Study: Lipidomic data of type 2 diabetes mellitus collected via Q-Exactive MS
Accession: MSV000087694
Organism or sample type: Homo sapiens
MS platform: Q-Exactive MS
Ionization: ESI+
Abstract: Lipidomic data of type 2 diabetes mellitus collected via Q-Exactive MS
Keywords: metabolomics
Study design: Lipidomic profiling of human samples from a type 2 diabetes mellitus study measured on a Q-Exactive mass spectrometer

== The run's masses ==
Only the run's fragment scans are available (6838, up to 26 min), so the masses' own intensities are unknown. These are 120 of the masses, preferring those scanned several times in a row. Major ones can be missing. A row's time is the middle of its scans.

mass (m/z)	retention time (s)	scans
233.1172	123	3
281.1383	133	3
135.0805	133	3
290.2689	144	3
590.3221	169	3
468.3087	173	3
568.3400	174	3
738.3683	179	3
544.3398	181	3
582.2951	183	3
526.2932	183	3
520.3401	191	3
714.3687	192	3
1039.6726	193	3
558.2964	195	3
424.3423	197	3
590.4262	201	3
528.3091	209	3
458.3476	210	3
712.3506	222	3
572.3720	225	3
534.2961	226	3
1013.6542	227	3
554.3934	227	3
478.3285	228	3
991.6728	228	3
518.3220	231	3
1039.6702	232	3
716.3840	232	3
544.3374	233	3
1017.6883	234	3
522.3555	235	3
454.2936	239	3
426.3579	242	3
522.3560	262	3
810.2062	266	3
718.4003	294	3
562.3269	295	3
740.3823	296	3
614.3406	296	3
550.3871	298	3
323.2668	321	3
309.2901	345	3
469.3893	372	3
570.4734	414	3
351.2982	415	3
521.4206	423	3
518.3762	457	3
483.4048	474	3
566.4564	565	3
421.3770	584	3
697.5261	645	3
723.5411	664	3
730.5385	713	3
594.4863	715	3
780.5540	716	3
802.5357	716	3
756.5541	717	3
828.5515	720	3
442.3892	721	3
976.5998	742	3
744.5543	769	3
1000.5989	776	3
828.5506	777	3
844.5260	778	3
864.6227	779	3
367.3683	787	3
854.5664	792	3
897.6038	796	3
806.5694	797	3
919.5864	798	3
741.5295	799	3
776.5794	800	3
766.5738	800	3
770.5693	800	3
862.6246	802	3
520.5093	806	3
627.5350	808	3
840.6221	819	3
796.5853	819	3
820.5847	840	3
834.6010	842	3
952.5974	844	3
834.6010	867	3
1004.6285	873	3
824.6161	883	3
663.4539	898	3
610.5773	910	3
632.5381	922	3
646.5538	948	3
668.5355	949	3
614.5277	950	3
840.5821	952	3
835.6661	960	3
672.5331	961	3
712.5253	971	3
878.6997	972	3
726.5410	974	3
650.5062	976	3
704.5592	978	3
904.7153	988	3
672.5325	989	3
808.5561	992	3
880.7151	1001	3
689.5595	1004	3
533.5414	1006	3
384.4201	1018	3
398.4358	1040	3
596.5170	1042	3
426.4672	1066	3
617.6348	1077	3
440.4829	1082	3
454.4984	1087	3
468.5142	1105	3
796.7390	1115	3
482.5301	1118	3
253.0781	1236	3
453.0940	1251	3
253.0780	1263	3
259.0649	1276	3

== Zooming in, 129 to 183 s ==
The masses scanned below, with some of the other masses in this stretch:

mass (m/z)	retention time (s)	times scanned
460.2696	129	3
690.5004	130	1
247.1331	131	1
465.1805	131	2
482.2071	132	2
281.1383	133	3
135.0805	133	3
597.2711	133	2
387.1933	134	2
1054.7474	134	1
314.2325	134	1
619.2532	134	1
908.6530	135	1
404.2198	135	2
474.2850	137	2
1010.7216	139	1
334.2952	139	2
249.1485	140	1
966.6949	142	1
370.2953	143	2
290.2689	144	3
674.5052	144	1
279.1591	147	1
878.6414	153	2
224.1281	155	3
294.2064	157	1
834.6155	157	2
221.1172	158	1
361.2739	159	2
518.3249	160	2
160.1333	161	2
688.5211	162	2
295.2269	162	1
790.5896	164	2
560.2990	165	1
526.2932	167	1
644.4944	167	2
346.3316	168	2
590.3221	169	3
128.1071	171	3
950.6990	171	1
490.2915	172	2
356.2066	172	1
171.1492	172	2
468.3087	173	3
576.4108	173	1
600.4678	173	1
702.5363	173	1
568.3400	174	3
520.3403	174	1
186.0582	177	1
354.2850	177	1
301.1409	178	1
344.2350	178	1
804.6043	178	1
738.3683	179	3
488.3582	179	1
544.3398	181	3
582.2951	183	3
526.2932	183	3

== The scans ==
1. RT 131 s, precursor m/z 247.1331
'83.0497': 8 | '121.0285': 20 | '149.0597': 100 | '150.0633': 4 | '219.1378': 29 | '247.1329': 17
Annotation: [M+H-H2O]+ of C15H20O4; best candidate, uncertain: 5-(4-ethoxyphenyl)-3,3-dimethyl-5-oxopentanoic acid, CCOc1ccc(C(=O)CC(C)(C)CC(=O)O)cc1.
Chance of each structure for C15H20O4 [M+H-H2O]+: 5-(4-ethoxyphenyl)-3,3-dimethyl-5-oxopentanoic acid, CCOc1ccc(C(=O)CC(C)(C)CC(=O)O)cc1 (51%); not listed (49%)
Peak assignments: 247.1329: C15H19O3+ (precursor); 149.0597: C9H9O2+ loss of C6H10O; 121.0285: C7H5O2+; 83.0497: C5H7O+

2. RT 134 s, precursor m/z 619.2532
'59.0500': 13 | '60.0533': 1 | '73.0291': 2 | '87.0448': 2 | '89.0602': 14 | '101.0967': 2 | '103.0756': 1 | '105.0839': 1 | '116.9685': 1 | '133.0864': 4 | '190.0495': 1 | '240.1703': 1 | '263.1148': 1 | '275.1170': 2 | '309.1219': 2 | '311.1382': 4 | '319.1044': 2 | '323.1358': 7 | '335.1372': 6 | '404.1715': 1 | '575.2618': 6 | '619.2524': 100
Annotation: Likely formula C34H36N4O6 ([M+Na]+, ion C34H36N4NaO6+). Likely class: Tetrapyrroles and derivatives. This ion alone may not settle the call.
Peak assignments: 619.2524: C34H36N4NaO6+ (precursor); 323.1358: C14H19N4O5+; 319.1044: C14H15N4O5+; 311.1382: C16H20N2NaO3+; 309.1219: C16H18N2NaO3+; 275.1170: C16H16N2NaO+; 263.1148: C12H15N4O3+; 103.0756: C5H11O2+; 101.0967: C6H13O+; 87.0448: C4H7O2+; 73.0291: C3H5O2+; 59.0500: C3H7O+

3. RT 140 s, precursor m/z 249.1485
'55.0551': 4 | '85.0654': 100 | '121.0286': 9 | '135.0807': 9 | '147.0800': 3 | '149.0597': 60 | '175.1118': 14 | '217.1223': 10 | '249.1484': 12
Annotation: [M+H]+ of C15H20O3, probably 1-(4-ethoxyphenyl)-2-(1-methoxycyclobutyl)ethanone, CCOc1ccc(C(=O)CC2(OC)CCC2)cc1.
Chance of each structure for C15H20O3 [M+H]+: 1-(4-ethoxyphenyl)-2-(1-methoxycyclobutyl)ethanone, CCOc1ccc(C(=O)CC2(OC)CCC2)cc1 (73%); not listed (27%)
Peak assignments: 249.1484: C15H21O3+ (precursor); 217.1223: C14H17O2+ loss of CH4O; 175.1118: C12H15O+ loss of C3H6O2; 149.0597: C9H9O2+; 135.0807: C9H11O+; 121.0286: C7H5O2+; 85.0654: C5H9O+

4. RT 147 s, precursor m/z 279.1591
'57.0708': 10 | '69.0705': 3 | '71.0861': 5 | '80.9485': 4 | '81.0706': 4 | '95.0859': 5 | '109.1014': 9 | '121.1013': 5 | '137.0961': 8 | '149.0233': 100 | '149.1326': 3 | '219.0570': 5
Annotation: [M+H]+ of C16H22O4; a weak lead is Dibutyl phthalate, CCCCOC(=O)c1ccccc1C(=O)OCCCC or something close to it. Likely class: Benzene and substituted derivatives.
Peak assignments: 149.0233: C8H5O3+; 137.0961: C9H13O+; 121.1013: C9H13+; 109.1014: C8H13+; 95.0859: C7H11+; 71.0861: C5H11+; 57.0708: C4H9+

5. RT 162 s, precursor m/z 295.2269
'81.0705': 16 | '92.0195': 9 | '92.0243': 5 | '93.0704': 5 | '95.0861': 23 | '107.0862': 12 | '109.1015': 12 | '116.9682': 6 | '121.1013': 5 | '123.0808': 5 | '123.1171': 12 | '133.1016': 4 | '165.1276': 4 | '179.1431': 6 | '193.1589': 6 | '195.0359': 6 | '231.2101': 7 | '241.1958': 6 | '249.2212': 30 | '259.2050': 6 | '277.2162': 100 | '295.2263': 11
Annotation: Likely formula C18H30O3 ([M+H]+, ion C18H31O3+).

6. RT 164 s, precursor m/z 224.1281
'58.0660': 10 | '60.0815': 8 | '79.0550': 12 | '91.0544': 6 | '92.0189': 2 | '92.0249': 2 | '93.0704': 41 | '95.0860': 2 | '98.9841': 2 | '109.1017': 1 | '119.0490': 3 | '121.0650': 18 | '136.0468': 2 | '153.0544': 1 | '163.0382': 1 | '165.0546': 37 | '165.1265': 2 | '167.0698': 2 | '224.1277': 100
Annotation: Composition C12H18NO3+; not identified further.
Chance of each structure for C12H18NO3 [M]+: tyrosine betaine, C[N+](C)(C)C(Cc1ccc(O)cc1)C(=O)O (10%); C[N+](C)(C)CC(OC(=O)O)c1ccccc1 (in silico) (5%); not listed (85%)
Peak assignments: 224.1277: C12H18NO3+ (precursor); 165.0546: C9H9O3+ loss of C3H9N; 121.0650: C8H9O+; 119.0490: C8H7O+; 95.0860: C7H11+; 93.0704: C7H9+; 91.0544: C7H7+; 79.0550: C6H7+; 60.0815: C3H10N+; 58.0660: C3H8N+

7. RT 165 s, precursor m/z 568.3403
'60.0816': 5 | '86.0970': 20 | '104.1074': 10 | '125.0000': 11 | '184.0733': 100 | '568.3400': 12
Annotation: Level 3: LPC 22:6 | C30H50NO7P | [M+H]+. The chain is known only by its carbons and double bonds.
Peak assignments: 568.3400: C30H51NO7P+ (precursor); 184.0733: C5H15NO4P+; 125.0000: C2H6O4P+; 104.1074: C5H14NO+; 86.0970: C5H12N+; 60.0816: C3H10N+

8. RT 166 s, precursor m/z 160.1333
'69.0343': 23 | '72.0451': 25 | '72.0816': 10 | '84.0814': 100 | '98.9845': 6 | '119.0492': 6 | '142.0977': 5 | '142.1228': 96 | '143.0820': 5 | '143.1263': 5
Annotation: Composition C8H18NO2+; not identified further.
Peak assignments: 142.1228: C8H16NO+ loss of H2O; 84.0814: C5H10N+ loss of C3H8O2; 72.0816: C4H10N+ loss of C4H8O2; 72.0451: C3H6NO+ loss of C5H12O; 69.0343: C4H5O+

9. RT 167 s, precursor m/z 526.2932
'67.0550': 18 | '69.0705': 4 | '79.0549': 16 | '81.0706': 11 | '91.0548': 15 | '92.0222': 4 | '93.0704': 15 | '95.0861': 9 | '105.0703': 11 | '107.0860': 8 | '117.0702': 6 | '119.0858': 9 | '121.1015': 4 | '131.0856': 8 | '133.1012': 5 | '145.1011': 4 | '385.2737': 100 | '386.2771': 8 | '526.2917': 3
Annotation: Level 3: LPE 22:6 | C27H44NO7P | [M+H]+. The chain is known only by its carbons and double bonds.
Peak assignments: 526.2917: C27H45NO7P+ (precursor); 133.1012: C10H13+; 131.0856: C10H11+; 121.1015: C9H13+; 119.0858: C9H11+; 117.0702: C9H9+; 107.0860: C8H11+; 105.0703: C8H9+; 95.0861: C7H11+; 93.0704: C7H9+; 91.0548: C7H7+; 81.0706: C6H9+; 79.0549: C6H7+; 67.0550: C5H7+

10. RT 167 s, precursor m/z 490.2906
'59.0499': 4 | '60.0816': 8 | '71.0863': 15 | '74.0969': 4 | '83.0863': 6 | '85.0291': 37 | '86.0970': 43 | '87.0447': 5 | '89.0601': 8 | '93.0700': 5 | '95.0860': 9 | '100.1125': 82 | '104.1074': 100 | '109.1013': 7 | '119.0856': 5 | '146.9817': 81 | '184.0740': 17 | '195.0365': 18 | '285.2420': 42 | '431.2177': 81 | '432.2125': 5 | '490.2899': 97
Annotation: C22H46NO7P, [M+Na]+: LPC 14:0 or an isomer (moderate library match). Branching and the place of the chain on the backbone are not determined.
Peak assignments: 490.2899: C22H46NNaO7P+ (precursor); 431.2177: C19H37NaO7P+ loss of C3H9N; 146.9817: C2H5NaO4P+; 109.1013: C8H13+; 104.1074: C5H14NO+; 95.0860: C7H11+; 86.0970: C5H12N+; 71.0863: C5H11+; 60.0816: C3H10N+

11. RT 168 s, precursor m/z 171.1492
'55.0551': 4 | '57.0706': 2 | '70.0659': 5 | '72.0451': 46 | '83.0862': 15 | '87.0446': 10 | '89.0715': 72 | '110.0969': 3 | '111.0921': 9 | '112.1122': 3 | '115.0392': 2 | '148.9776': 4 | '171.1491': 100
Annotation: Likely formula C9H18N2O ([M+H]+, ion C9H19N2O+).
Chance of each structure for C9H18N2O [M+H]+: 3-Cyclohexyl-1,1-dimethylurea, CN(C)C(=O)NC1CCCCC1 (28%); not listed (72%)
Peak assignments: 171.1491: C9H19N2O+ (precursor); 112.1122: C7H14N+ loss of C2H5NO; 111.0921: C6H11N2+ loss of C3H8O; 89.0715: C3H9N2O+ loss of C6H10; 83.0862: C6H11+ loss of C3H8N2O; 72.0451: C3H6NO+ loss of C6H13N; 70.0659: C4H8N+; 55.0551: C4H7+

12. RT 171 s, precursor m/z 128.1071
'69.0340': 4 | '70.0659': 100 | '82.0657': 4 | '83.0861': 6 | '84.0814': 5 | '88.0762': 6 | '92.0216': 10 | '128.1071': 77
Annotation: Composition C7H14NO+; not identified further.
Peak assignments: 128.1071: C7H14NO+ (precursor); 88.0762: C4H10NO+ loss of C3H4; 84.0814: C5H10N+ loss of C2H4O; 83.0861: C6H11+ loss of CH3NO; 70.0659: C4H8N+ loss of C3H6O

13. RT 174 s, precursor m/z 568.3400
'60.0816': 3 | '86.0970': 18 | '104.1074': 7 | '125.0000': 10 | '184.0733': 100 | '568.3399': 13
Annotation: Lipid: LPC 22:6 (C30H50NO7P, [M+H]+).
Peak assignments: 568.3399: C30H51NO7P+ (precursor); 184.0733: C5H15NO4P+; 125.0000: C2H6O4P+; 104.1074: C5H14NO+; 86.0970: C5H12N+

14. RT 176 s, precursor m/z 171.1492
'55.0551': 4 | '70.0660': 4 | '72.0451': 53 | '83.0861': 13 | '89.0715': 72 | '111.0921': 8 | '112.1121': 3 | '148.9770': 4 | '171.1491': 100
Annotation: Likely formula C9H18N2O ([M+H]+, ion C9H19N2O+).
Chance of each structure for C9H18N2O [M+H]+: 3-Cyclohexyl-1,1-dimethylurea, CN(C)C(=O)NC1CCCCC1 (28%); not listed (72%)
Peak assignments: 171.1491: C9H19N2O+ (precursor); 111.0921: C6H11N2+ loss of C3H8O; 89.0715: C3H9N2O+ loss of C6H10; 83.0861: C6H11+ loss of C3H8N2O; 72.0451: C3H6NO+ loss of C6H13N; 70.0660: C4H8N+; 55.0551: C4H7+

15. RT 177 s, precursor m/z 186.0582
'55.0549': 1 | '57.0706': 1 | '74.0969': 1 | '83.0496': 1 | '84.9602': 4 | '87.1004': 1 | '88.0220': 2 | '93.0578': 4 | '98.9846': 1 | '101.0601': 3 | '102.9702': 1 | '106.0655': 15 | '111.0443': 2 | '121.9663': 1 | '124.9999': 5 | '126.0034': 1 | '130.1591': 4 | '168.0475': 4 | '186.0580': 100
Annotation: Precursor loses H2O to 168.0475. Fragments with one fitting formula: 111.0443 C6H7O2+, 106.0655 C7H8N+, 101.0601 C5H9O2+, 83.0496 C5H7O+, 57.0706 C4H9+.

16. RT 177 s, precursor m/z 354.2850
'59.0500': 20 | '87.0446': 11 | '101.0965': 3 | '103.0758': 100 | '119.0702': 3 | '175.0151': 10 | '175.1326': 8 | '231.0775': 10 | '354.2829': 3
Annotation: Likely formula C17H36O6 ([M+NH4]+, ion C17H40NO6+).
Chance of each structure for C17H36O6 [M+NH4]+: CCCCOCCOCCOCOCCOCCOCCCC (42%); not listed (58%)
Peak assignments: 354.2829: C17H40NO6+ (precursor); 175.1326: C9H19O3+; 103.0758: C5H11O2+; 87.0446: C4H7O2+; 59.0500: C3H7O+

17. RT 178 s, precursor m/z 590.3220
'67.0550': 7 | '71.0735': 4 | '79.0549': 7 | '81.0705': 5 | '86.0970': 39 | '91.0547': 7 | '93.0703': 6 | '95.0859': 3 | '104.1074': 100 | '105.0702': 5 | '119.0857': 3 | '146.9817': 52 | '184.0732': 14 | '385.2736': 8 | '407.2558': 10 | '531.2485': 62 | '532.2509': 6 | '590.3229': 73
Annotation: This mass peaks at the same time as that of scan 7, and the two masses fit one molecule, C30H50NO7P, as [M+H]+ there and [M+Na]+ here. Tentatively the lipid LPC 22:6 (C30H50NO7P, [M+Na]+).
Peak assignments: 590.3229: C30H50NNaO7P+ (precursor); 531.2485: C27H41NaO7P+ loss of C3H9N; 407.2558: C18H41NaO6P+; 146.9817: C2H5NaO4P+; 105.0702: C8H9+; 104.1074: C5H14NO+; 93.0703: C7H9+; 91.0547: C7H7+; 86.0970: C5H12N+; 81.0705: C6H9+; 79.0549: C6H7+; 67.0550: C5H7+

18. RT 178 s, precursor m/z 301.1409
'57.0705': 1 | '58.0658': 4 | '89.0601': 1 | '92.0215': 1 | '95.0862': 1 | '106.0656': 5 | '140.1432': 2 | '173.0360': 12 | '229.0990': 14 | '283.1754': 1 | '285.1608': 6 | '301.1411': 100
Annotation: Composition C16H22NaO4+; not identified further. Possibly formed in the source.

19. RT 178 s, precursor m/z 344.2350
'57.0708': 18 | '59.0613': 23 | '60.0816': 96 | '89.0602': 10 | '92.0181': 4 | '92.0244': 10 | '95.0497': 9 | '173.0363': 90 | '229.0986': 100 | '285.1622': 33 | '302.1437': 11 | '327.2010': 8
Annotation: Precursor loses C3H9N to 285.1622. Fragments with one fitting formula: 95.0497 C6H7O+, 92.0244 C4H2N3+, 89.0602 C4H9O2+.

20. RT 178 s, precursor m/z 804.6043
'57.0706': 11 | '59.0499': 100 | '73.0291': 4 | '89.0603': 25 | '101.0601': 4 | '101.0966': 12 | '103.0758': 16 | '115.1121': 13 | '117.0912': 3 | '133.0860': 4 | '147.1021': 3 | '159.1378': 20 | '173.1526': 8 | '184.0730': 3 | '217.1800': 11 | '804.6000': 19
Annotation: Best ion formula, uncertain: C40H86NO14+.
Peak assignments: 804.6000: C40H86NO14+ (precursor); 217.1800: C12H25O3+; 159.1378: C9H19O2+; 133.0860: C6H13O3+; 115.1121: C7H15O+; 103.0758: C5H11O2+; 101.0966: C6H13O+; 101.0601: C5H9O2+; 89.0603: C4H9O2+; 59.0499: C3H7O+; 57.0706: C4H9+

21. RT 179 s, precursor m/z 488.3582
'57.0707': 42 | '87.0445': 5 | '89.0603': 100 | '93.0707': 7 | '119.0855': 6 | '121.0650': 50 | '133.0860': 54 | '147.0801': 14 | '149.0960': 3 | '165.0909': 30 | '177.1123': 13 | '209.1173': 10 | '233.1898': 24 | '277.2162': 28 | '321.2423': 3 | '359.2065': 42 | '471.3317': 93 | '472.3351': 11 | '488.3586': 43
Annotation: [M+NH4]+ of C26H46O7, probably CC(C)(C)CC(C)(C)c1ccc(OCCOCCOCCOCCOCCOCCO)cc1. Likely class: Benzene and substituted derivatives.
Chance of each structure for C26H46O7 [M+NH4]+: CC(C)(C)CC(C)(C)c1ccc(OCCOCCOCCOCCOCCOCCO)cc1 (78%); not listed (22%)
Peak assignments: 488.3586: C26H50NO7+ (precursor); 209.1173: C12H17O3+; 165.0909: C10H13O2+; 147.0801: C10H11O+; 121.0650: C8H9O+; 119.0855: C9H11+; 93.0707: C7H9+; 87.0445: C4H7O2+; 57.0707: C4H9+

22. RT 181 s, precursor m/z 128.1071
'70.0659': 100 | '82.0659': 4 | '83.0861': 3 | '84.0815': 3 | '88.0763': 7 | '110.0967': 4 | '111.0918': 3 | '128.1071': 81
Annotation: Composition C7H14NO+; not identified further.
Peak assignments: 128.1071: C7H14NO+ (precursor); 88.0763: C4H10NO+ loss of C3H4; 70.0659: C4H8N+ loss of C3H6O

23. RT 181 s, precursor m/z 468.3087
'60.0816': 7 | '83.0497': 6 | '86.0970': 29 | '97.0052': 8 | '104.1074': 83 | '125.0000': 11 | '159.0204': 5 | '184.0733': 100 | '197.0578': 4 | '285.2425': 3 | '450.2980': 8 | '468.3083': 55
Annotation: This mass peaks at the same time as that of scan 10, and together they fit one molecule, C22H46NO7P, as [M+Na]+ there and [M+H]+ here. lysophosphatidylcholine; LPC 14:0; C22H46NO7P; [M+H]+.
Peak assignments: 468.3083: C22H47NO7P+ (precursor); 184.0733: C5H15NO4P+; 159.0204: C6H8O3P+; 125.0000: C2H6O4P+; 104.1074: C5H14NO+; 97.0052: CH6O3P+; 86.0970: C5H12N+; 83.0497: C5H7O+; 60.0816: C3H10N+

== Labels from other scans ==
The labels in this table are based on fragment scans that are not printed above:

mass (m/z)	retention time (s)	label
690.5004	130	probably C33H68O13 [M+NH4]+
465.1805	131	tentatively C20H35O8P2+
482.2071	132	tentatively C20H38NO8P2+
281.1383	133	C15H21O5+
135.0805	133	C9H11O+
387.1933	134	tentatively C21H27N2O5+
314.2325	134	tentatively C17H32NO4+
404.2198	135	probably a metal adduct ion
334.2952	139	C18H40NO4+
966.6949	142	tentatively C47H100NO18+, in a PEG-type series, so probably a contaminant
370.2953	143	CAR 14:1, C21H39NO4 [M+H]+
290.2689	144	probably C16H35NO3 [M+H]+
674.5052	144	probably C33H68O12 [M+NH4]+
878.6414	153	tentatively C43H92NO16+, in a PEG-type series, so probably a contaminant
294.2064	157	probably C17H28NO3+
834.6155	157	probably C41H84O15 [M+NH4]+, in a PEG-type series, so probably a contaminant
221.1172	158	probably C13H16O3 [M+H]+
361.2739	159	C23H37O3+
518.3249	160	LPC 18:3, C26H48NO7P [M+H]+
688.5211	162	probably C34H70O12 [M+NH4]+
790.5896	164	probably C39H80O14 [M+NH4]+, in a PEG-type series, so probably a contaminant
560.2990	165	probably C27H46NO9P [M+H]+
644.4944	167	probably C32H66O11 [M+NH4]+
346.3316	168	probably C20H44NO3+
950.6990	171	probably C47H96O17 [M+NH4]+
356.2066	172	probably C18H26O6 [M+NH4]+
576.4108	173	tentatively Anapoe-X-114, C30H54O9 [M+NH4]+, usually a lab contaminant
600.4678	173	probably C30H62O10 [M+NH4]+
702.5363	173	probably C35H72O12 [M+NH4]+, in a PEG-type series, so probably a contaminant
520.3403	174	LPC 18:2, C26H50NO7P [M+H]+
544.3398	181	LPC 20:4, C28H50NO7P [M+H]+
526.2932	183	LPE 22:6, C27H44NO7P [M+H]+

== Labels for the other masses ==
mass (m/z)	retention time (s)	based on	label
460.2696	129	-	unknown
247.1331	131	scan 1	tentatively 5-(4-ethoxyphenyl)-3,3-dimethyl-5-oxopentanoic acid, C15H20O4 [M+H-H2O]+
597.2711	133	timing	probably [M+H]+ of the molecule that gives 619.2532 (C34H36N4O6)
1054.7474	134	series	likely a PEG-type polymer or detergent, one of a series with steps of C2H4O
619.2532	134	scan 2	probably C34H36N4O6 [M+Na]+
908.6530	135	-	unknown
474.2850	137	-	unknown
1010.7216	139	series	likely a PEG-type polymer or detergent, one of a series with steps of C2H4O
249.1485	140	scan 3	likely 1-(4-ethoxyphenyl)-2-(1-methoxycyclobutyl)ethanone, C15H20O3 [M+H]+
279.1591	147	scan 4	tentatively Dibutyl phthalate or an isomer, C16H22O4 [M+H]+, usually a lab contaminant
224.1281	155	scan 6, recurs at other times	C12H18NO3+ (perhaps background, or a peak's tail)
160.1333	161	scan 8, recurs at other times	C8H18NO2+ (perhaps background, or a peak's tail)
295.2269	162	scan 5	probably C18H30O3 [M+H]+
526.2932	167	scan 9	LPE 22:6, C27H44NO7P [M+H]+
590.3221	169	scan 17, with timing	probably [M+Na]+ of the molecule that gives 568.3400 (LPC 22:6)
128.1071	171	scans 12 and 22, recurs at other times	C7H14NO+ (perhaps background, or a peak's tail)
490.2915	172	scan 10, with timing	probably [M+Na]+ of the molecule that gives 468.3087 (LPC 14:0)
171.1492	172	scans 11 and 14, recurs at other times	probably C9H18N2O [M+H]+ (perhaps background, or a peak's tail)
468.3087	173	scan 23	LPC 14:0, C22H46NO7P [M+H]+
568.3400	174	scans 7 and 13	LPC 22:6, C30H50NO7P [M+H]+
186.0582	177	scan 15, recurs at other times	unknown (perhaps background, or a peak's tail)
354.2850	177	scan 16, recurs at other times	probably C17H36O6 [M+NH4]+ (perhaps background, or a peak's tail)
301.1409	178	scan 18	probably C16H22NaO4+
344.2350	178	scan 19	unknown
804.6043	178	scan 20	tentatively C40H86NO14+
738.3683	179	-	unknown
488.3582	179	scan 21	likely CC(C)(C)CC(C)(C)c1ccc(OCCOCCOCCOCCOCCOCCO)cc1, C26H46O7 [M+NH4]+, usually a lab contaminant
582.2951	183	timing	probably [M+K]+ of the molecule that gives 544.3398 (LPC 20:4)

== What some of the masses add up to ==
- At 134 s, 2 masses probably come from one molecule, C34H36N4O6: 619.2532 [M+Na]+ and 597.2711 [M+H]+.
- At 173 s, 2 masses probably come from one molecule, LPC 14:0 (C22H46NO7P): 468.3087 [M+H]+ and 490.2915 [M+Na]+.
- At 174 s, 2 masses probably come from one molecule, LPC 22:6 (C30H50NO7P): 568.3400 [M+H]+ and 590.3221 [M+Na]+.
- At 181 s, 2 masses probably come from one molecule, LPC 20:4 (C28H50NO7P): 544.3398 [M+H]+ and 582.2951 [M+K]+.